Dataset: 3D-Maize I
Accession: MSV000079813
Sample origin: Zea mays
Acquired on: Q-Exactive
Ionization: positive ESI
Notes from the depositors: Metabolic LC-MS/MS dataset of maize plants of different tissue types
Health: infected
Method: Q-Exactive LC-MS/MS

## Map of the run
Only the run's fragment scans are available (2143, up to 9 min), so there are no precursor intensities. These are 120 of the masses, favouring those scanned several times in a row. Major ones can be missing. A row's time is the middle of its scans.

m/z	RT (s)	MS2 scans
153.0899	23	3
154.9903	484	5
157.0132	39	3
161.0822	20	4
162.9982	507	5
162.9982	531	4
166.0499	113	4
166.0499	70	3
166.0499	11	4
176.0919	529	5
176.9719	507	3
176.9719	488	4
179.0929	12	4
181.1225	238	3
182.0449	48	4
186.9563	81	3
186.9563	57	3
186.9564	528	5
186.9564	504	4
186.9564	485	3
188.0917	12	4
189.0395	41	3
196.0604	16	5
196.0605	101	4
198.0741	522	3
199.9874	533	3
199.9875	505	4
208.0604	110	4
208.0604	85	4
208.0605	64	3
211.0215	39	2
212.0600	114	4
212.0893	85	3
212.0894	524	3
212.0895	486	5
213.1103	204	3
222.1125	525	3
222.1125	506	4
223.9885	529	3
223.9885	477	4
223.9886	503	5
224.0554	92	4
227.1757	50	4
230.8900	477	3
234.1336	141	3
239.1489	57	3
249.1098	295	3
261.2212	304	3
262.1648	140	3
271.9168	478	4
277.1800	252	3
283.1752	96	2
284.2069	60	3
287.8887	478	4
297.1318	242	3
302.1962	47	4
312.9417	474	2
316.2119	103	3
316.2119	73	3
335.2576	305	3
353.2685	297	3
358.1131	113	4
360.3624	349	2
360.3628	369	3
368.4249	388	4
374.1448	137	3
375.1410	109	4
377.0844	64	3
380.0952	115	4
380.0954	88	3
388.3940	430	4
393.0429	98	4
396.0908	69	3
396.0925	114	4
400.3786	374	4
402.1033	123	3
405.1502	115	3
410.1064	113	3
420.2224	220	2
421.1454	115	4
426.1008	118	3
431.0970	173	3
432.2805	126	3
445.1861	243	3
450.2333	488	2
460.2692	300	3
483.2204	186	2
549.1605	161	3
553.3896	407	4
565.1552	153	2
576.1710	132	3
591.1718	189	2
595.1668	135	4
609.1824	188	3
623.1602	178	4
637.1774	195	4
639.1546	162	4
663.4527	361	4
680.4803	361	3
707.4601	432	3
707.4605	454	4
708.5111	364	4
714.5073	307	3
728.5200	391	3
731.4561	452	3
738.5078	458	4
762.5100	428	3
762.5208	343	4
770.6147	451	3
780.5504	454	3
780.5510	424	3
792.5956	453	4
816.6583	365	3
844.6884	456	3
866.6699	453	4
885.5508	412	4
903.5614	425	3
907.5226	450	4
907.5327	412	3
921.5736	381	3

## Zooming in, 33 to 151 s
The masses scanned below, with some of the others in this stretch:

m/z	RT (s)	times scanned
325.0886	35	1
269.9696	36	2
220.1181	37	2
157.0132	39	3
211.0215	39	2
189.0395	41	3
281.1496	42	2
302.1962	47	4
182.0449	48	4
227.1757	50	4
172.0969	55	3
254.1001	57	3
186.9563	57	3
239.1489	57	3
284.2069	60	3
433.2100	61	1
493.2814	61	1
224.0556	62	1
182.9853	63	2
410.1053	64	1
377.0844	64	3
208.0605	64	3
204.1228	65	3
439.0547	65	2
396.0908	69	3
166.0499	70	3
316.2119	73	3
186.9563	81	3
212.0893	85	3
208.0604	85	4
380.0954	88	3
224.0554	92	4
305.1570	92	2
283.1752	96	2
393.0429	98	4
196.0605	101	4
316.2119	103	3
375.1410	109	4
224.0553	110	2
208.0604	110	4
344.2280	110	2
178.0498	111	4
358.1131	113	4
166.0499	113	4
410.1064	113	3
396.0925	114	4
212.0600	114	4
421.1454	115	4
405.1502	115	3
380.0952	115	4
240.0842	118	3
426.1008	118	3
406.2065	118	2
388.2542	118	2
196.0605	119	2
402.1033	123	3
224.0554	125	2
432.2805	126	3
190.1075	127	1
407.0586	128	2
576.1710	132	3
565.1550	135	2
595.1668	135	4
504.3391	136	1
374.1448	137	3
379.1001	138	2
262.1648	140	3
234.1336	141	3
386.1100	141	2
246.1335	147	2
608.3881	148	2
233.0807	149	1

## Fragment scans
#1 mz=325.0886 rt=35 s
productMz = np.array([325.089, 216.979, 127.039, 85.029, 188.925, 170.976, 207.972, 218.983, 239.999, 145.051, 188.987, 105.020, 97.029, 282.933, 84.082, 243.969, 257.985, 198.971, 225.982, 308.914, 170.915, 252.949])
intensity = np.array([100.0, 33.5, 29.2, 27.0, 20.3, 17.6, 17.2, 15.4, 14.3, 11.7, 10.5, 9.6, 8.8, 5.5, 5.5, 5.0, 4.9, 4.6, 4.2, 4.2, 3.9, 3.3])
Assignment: Low-mass fragments fit 145.051 C7H5N4+, 127.039 C6H7O3+, 97.029 C5H5O2+, 85.029 C4H5O2+.

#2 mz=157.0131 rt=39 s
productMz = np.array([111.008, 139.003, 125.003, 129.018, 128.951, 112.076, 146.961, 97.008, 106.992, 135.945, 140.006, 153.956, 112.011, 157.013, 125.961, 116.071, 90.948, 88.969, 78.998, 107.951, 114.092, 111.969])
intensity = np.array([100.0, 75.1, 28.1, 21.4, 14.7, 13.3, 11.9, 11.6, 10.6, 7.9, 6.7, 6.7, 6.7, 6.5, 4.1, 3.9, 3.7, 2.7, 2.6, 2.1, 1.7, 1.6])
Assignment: Fragments: 129.018 C5H5O4+, 111.008 C5H3O3+. The ion is C6H5O5+.

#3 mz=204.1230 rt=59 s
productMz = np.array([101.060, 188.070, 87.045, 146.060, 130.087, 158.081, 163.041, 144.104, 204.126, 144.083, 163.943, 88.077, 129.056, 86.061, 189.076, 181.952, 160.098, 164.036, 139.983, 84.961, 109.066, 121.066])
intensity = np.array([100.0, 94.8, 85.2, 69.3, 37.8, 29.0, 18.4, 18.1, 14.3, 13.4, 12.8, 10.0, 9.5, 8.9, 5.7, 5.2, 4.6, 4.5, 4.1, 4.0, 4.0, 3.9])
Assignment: Ion formula probably C9H18NO4+.

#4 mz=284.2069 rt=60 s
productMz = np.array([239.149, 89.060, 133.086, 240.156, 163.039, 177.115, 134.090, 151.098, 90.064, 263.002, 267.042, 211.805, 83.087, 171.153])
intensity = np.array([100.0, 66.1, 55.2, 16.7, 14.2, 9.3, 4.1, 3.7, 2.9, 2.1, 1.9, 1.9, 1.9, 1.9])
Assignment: Assigned product ions: 239.149 C10H23O6+, 133.086 C6H13O3+, 89.060 C4H9O2+. [M+NH4]+ of C12H26O6; best candidate, uncertain: 3,6,9,12,15-Pentaoxaheptadecan-1-ol, CCOCCOCCOCCOCCOCCO.
Chance of each structure for C12H26O6 [M+NH4]+:
3,6,9,12,15-Pentaoxaheptadecan-1-ol, CCOCCOCCOCCOCCOCCO 0.54
none of these 0.46

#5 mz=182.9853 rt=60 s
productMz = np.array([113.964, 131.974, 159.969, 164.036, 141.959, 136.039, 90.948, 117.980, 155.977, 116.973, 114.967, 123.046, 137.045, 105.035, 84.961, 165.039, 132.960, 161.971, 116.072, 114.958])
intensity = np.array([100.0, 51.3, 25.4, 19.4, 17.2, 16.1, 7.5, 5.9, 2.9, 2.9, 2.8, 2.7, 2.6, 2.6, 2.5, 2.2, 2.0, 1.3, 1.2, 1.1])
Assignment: Reads as inorganic or metal-containing ion.

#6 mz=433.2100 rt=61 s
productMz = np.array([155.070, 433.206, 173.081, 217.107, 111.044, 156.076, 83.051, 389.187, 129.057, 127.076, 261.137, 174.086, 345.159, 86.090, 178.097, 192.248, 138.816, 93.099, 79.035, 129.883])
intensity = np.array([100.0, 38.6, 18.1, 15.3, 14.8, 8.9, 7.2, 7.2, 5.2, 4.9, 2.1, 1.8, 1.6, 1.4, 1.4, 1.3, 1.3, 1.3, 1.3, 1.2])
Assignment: Ranked ion formulas (unconfirmed): C24H30N2NaO4+, score 0.19. Low-mass fragments fit 155.070 C8H11O3+, 111.044 C6H7O2+.

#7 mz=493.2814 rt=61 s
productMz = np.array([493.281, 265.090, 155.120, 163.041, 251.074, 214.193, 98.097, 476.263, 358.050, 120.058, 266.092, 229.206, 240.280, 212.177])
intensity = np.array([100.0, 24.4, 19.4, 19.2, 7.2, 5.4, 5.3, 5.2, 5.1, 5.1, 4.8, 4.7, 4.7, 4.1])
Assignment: The ion is C28H37N4O4+. This scan alone may not settle the call.

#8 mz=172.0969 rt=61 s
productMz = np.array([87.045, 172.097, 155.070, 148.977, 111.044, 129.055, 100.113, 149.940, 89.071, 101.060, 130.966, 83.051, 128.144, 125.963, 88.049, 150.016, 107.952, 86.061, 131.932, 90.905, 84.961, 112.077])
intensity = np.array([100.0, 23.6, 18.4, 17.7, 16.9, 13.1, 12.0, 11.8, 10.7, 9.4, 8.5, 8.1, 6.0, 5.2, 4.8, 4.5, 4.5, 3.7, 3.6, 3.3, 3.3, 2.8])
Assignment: Ion formula probably C8H14NO3+.

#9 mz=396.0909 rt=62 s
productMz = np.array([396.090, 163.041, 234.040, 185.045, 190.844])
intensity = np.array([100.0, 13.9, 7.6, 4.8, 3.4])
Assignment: Tentatively DIMBOA + O-Hex, COc1ccc2c(c1)OC(OC1OC(CO)C(O)C(O)C1O)C(=O)N2O or a related isomer (C15H19NO10, [M+Na]+). This scan alone may not settle the call.

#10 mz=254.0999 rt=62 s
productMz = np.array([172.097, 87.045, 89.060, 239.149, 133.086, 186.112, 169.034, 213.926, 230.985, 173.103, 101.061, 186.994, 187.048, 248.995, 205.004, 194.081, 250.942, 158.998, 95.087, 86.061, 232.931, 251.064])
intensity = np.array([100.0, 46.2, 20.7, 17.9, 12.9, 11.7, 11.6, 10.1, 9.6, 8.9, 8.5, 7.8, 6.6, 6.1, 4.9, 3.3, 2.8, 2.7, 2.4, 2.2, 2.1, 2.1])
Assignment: C10H17NNaO5+; most likely C10H17NO5 as [M+Na]+. No structure assigned. This scan alone may not settle the call.
Chance of each structure for C10H17NO5 [M+Na]+:
2-[acetyl(2-acetyloxyethyl)amino]ethyl acetate, CC(=O)OCCN(CCOC(C)=O)C(C)=O 0.29
none of these 0.71

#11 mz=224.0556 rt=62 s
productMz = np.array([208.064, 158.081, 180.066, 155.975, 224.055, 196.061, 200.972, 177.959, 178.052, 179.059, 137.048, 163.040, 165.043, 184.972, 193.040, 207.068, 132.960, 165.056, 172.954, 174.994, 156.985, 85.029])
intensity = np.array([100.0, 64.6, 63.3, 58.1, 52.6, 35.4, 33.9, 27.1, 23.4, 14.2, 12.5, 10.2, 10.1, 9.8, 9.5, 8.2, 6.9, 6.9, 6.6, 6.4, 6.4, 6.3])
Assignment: Ion formula probably C10H10NO5+. This scan alone may not settle the call. Much of the strong signal is not assigned to this ion.

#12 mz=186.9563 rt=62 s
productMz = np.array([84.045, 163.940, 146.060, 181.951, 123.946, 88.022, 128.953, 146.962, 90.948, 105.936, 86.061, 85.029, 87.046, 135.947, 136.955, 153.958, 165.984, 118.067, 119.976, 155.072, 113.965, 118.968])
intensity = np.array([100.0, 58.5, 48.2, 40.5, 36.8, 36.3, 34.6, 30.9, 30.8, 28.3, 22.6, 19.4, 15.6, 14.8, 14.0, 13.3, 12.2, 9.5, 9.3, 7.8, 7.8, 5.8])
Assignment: Reads as inorganic or metal-containing ion.

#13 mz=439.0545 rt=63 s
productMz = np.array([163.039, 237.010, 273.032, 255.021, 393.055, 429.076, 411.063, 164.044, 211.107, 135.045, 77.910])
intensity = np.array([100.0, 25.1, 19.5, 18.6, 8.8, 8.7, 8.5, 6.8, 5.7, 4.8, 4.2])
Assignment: Reads as calcium adduct ion (CaC17H19O11+).

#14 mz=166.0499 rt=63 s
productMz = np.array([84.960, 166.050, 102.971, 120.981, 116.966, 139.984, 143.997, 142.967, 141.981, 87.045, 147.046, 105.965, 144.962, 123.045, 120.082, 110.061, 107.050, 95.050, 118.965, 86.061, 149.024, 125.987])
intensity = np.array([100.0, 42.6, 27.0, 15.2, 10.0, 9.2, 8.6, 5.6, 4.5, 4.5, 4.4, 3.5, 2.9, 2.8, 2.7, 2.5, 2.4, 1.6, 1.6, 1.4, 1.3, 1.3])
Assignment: Reads as calcium adduct ion (CaC2H12N3O3+).

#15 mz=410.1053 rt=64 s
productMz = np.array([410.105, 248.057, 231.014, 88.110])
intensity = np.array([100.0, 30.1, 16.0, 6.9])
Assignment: C16H21NNaO10+; most likely C16H21NO10 as [M+Na]+. No structure assigned. This scan alone may not settle the call.
Chance of each structure for C16H21NO10 [M+Na]+:
COc1ccc2c(c1OC)OC(OC1OC(CO)C(O)C(O)C1O)C(=O)N2 0.17
none of these 0.83

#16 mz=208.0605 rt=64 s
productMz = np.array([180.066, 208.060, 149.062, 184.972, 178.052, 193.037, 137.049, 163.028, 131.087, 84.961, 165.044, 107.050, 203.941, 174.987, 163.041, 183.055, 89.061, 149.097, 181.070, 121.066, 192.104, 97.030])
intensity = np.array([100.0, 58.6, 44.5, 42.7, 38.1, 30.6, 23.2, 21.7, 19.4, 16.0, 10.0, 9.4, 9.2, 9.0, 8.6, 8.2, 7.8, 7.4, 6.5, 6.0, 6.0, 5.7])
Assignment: Ion formula probably C10H10NO4+.

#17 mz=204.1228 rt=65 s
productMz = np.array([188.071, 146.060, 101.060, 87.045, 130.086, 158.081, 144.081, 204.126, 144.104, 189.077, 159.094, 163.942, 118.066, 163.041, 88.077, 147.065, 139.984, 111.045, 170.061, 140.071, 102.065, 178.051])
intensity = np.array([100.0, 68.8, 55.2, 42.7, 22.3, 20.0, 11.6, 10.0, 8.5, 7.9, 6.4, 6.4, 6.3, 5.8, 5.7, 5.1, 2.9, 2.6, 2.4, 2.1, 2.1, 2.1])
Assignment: Ion formula probably C9H18NO4+. Much of the strong signal is not assigned to this ion.

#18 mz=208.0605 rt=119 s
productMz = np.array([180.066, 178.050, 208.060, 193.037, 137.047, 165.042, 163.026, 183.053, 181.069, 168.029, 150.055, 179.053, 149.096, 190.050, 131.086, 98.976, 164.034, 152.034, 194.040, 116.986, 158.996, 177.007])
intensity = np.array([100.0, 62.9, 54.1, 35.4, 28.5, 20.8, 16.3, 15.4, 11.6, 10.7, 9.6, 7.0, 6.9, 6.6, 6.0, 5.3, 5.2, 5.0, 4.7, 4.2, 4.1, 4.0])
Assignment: Fragment formulas: 180.066 C9H10NO3+, 178.050 C9H8NO3+, 168.029 C7H6NO4+. The ion is C10H10NO4+.

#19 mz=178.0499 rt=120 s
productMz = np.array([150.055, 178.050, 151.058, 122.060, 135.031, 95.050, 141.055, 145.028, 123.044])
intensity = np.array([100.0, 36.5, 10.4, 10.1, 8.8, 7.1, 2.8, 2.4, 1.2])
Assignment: The ion is C9H8NO3+.

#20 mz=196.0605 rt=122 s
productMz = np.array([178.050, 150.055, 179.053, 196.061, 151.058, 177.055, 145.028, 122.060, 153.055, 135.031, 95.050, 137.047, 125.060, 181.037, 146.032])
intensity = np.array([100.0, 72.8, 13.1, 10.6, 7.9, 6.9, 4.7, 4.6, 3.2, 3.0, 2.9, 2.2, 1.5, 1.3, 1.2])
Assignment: The ion is C9H10NO4+.

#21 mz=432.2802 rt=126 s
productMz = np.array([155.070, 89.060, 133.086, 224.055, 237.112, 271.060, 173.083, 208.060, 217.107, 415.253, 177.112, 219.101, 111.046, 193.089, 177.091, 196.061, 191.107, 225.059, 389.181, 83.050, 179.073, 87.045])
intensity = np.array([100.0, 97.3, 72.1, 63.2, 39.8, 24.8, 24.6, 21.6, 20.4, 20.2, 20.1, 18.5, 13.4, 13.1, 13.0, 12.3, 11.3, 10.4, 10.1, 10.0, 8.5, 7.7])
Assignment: The ion is C18H42NO10+.

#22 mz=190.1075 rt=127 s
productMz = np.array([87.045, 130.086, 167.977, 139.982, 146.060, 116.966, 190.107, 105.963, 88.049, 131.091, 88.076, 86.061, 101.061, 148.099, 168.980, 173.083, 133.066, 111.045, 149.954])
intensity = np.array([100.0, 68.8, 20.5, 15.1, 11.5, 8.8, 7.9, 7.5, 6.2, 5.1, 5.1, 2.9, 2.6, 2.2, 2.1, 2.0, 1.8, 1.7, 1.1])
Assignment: Assigned ions: 130.086 C6H12NO2+, 88.076 C4H10NO+, 87.045 C4H7O2+. The ion is C8H16NO4+.

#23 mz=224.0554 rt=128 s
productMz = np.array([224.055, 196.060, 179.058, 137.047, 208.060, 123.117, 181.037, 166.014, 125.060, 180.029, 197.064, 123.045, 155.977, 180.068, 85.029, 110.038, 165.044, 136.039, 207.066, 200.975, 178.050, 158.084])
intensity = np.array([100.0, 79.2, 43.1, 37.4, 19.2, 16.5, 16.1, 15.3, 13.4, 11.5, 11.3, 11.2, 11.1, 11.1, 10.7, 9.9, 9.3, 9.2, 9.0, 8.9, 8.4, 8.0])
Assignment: Peaks explained: 196.060 C9H10NO4+, 180.029 C8H6NO4+, 166.014 C7H4NO4+, 125.060 C7H9O2+, 123.045 C7H7O2+, 85.029 C4H5O2+. The ion is C10H10NO5+.

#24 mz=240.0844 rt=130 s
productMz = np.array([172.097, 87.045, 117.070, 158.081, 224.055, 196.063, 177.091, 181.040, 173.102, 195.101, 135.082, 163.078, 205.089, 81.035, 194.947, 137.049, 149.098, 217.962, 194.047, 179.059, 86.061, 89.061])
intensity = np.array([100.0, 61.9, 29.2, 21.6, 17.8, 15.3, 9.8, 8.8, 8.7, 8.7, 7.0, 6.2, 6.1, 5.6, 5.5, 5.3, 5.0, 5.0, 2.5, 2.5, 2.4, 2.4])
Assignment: C9H15NNaO5+; most likely C9H15NO5 as [M+Na]+. No structure assigned. This ion alone may not settle the call.

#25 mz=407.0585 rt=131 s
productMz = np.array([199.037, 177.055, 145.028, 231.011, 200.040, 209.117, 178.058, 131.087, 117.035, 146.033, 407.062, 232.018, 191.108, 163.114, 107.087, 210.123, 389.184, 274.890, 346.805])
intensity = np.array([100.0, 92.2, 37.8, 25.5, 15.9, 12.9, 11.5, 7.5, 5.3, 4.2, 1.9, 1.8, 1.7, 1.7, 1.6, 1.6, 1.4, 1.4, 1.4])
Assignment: C16H16NaO11+; most likely C16H16O11 as [M+Na]+. No structure assigned.
Chance of each structure for C16H16O11 [M+Na]+:
2-Feruloylhydroxycitric acid, COc1cc(C=CC(=O)OC(C(=O)O)C(O)(CC(=O)O)C(=O)O)ccc1O 0.45
none of these 0.55

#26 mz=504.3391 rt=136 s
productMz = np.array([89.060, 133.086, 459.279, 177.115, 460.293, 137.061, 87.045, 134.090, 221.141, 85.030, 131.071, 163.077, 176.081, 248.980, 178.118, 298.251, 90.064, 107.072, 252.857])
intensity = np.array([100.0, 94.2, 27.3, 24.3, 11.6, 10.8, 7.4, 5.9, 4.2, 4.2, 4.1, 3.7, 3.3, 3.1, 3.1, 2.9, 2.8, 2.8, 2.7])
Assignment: Fragments: 133.086 C6H13O3+, 89.060 C4H9O2+, 87.045 C4H7O2+, 85.030 C4H5O2+. The ion is C22H50NO11+. Class: Organooxygen compounds.

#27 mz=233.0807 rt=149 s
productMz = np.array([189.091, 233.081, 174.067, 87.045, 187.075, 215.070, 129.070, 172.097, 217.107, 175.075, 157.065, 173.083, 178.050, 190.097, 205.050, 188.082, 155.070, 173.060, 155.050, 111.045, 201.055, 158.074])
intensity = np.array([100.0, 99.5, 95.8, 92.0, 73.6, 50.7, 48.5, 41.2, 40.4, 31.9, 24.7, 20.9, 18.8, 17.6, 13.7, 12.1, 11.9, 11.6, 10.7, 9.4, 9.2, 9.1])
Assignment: Assigned product ions: 189.091 C12H13O2+, 87.045 C4H7O2+. The ion is C13H13O4+.

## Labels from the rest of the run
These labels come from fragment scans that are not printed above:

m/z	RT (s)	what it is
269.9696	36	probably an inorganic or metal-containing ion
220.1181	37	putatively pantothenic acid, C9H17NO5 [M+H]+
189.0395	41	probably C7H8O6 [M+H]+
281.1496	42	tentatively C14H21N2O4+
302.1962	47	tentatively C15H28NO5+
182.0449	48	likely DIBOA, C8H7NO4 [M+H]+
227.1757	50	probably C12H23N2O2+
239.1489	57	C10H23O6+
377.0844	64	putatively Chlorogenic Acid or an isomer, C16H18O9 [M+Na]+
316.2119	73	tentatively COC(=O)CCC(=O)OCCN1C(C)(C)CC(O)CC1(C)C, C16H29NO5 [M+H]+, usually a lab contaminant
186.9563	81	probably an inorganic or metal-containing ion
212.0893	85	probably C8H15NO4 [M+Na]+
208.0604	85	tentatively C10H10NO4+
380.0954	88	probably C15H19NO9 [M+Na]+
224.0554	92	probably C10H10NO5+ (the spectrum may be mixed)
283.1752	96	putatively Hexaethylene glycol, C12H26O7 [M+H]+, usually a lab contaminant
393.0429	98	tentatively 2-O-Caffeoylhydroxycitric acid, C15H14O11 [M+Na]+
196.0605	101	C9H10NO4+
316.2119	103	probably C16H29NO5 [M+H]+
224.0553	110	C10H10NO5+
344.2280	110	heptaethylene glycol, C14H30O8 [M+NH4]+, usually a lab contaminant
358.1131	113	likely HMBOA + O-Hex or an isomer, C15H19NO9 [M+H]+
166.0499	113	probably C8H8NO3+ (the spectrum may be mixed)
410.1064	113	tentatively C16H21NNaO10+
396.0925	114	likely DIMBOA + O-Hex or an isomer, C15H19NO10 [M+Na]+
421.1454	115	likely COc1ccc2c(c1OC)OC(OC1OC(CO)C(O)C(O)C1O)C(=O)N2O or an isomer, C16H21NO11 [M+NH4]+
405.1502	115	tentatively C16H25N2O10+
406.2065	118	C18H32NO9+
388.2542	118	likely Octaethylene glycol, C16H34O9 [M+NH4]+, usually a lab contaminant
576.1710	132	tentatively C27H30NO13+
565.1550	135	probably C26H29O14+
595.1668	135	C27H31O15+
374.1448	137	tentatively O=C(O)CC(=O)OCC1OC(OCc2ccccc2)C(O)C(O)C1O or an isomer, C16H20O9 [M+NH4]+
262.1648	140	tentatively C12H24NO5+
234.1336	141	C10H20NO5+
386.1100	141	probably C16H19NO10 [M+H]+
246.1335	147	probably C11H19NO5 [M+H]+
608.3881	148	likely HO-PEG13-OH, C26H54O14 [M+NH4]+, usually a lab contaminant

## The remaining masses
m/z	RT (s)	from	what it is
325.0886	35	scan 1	unassigned
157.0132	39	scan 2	C6H5O5+
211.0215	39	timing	probably [M+Na]+ of the molecule that gives 189.0395 (C7H8O6)
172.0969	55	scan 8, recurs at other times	tentatively C8H14NO3+ (perhaps background, or a peak's tail)
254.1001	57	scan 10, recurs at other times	probably C10H17NO5 [M+Na]+ (perhaps background, or a peak's tail)
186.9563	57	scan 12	probably an inorganic or metal-containing ion
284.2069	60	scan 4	tentatively 3,6,9,12,15-Pentaoxaheptadecan-1-ol, C12H26O6 [M+NH4]+, usually a lab contaminant
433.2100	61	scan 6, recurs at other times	unassigned (perhaps background, or a peak's tail)
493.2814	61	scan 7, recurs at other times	probably C28H37N4O4+ (perhaps background, or a peak's tail)
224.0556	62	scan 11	tentatively C10H10NO5+ (the spectrum may be mixed)
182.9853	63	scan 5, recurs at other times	probably an inorganic or metal-containing ion (perhaps background, or a peak's tail)
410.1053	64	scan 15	probably C16H21NO10 [M+Na]+
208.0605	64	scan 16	tentatively C10H10NO4+
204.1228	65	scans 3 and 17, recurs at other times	tentatively C9H18NO4+ (perhaps background, or a peak's tail)
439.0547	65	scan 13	probably a calcium adduct ion
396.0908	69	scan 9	tentatively DIMBOA + O-Hex or an isomer, C15H19NO10 [M+Na]+
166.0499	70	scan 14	probably a calcium adduct ion
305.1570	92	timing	probably [M+Na]+ of the molecule that gives 283.1752 (putatively Hexaethylene glycol), usually a lab contaminant
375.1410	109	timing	probably [M+NH4]+ of the molecule that gives 358.1131 (likely HMBOA + O-Hex or an isomer)
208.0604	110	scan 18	C10H10NO4+
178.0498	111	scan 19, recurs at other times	C9H8NO3+ (perhaps background, or a peak's tail)
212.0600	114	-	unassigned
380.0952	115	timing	probably [M+Na]+ of the molecule that gives 358.1131 (likely HMBOA + O-Hex or an isomer)
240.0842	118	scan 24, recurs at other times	probably C9H15NO5 [M+Na]+ (perhaps background, or a peak's tail)
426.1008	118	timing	probably [M+Na]+ of the molecule that gives 421.1454 (C16H21NO11)
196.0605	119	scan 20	C9H10NO4+
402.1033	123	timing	probably [M+NH4]+ of the molecule that gives 407.0586 (C16H16O11)
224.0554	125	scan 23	C10H10NO5+
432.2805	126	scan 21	C18H42NO10+
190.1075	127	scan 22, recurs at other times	C8H16NO4+ (perhaps background, or a peak's tail)
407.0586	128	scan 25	probably C16H16O11 [M+Na]+
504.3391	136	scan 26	C22H50NO11+
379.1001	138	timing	probably [M+Na]+ of the molecule that gives 374.1448 (tentatively O=C(O)CC(=O)OCC1OC(OCc2ccccc2)C(O)C(O)C1O or an isomer)
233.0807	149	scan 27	C13H13O4+

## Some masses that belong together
- At 41 s, 2 masses probably come from one molecule, C7H8O6: 189.0395 [M+H]+ and 211.0215 [M+Na]+.
- At 96 s, 2 masses probably come from one molecule, putatively Hexaethylene glycol (C12H26O7), usually a lab contaminant: 283.1752 [M+H]+ and 305.1570 [M+Na]+.
- At 113 s, 3 masses probably come from one molecule, likely HMBOA + O-Hex or an isomer (C15H19NO9): 358.1131 [M+H]+, 380.0952 [M+Na]+ and 375.1410 [M+NH4]+.
- At 115 s, 2 masses probably come from one molecule, likely COc1ccc2c(c1OC)OC(OC1OC(CO)C(O)C(O)C1O)C(=O)N2O or an isomer (C16H21NO11): 421.1454 [M+NH4]+ and 426.1008 [M+Na]+.
- At 128 s, 2 masses probably come from one molecule, C16H16O11: 407.0586 [M+Na]+ and 402.1033 [M+NH4]+.
- At 137 s, 2 masses probably come from one molecule, tentatively O=C(O)CC(=O)OCC1OC(OCc2ccccc2)C(O)C(O)C1O or an isomer (C16H20O9): 374.1448 [M+NH4]+ and 379.1001 [M+Na]+.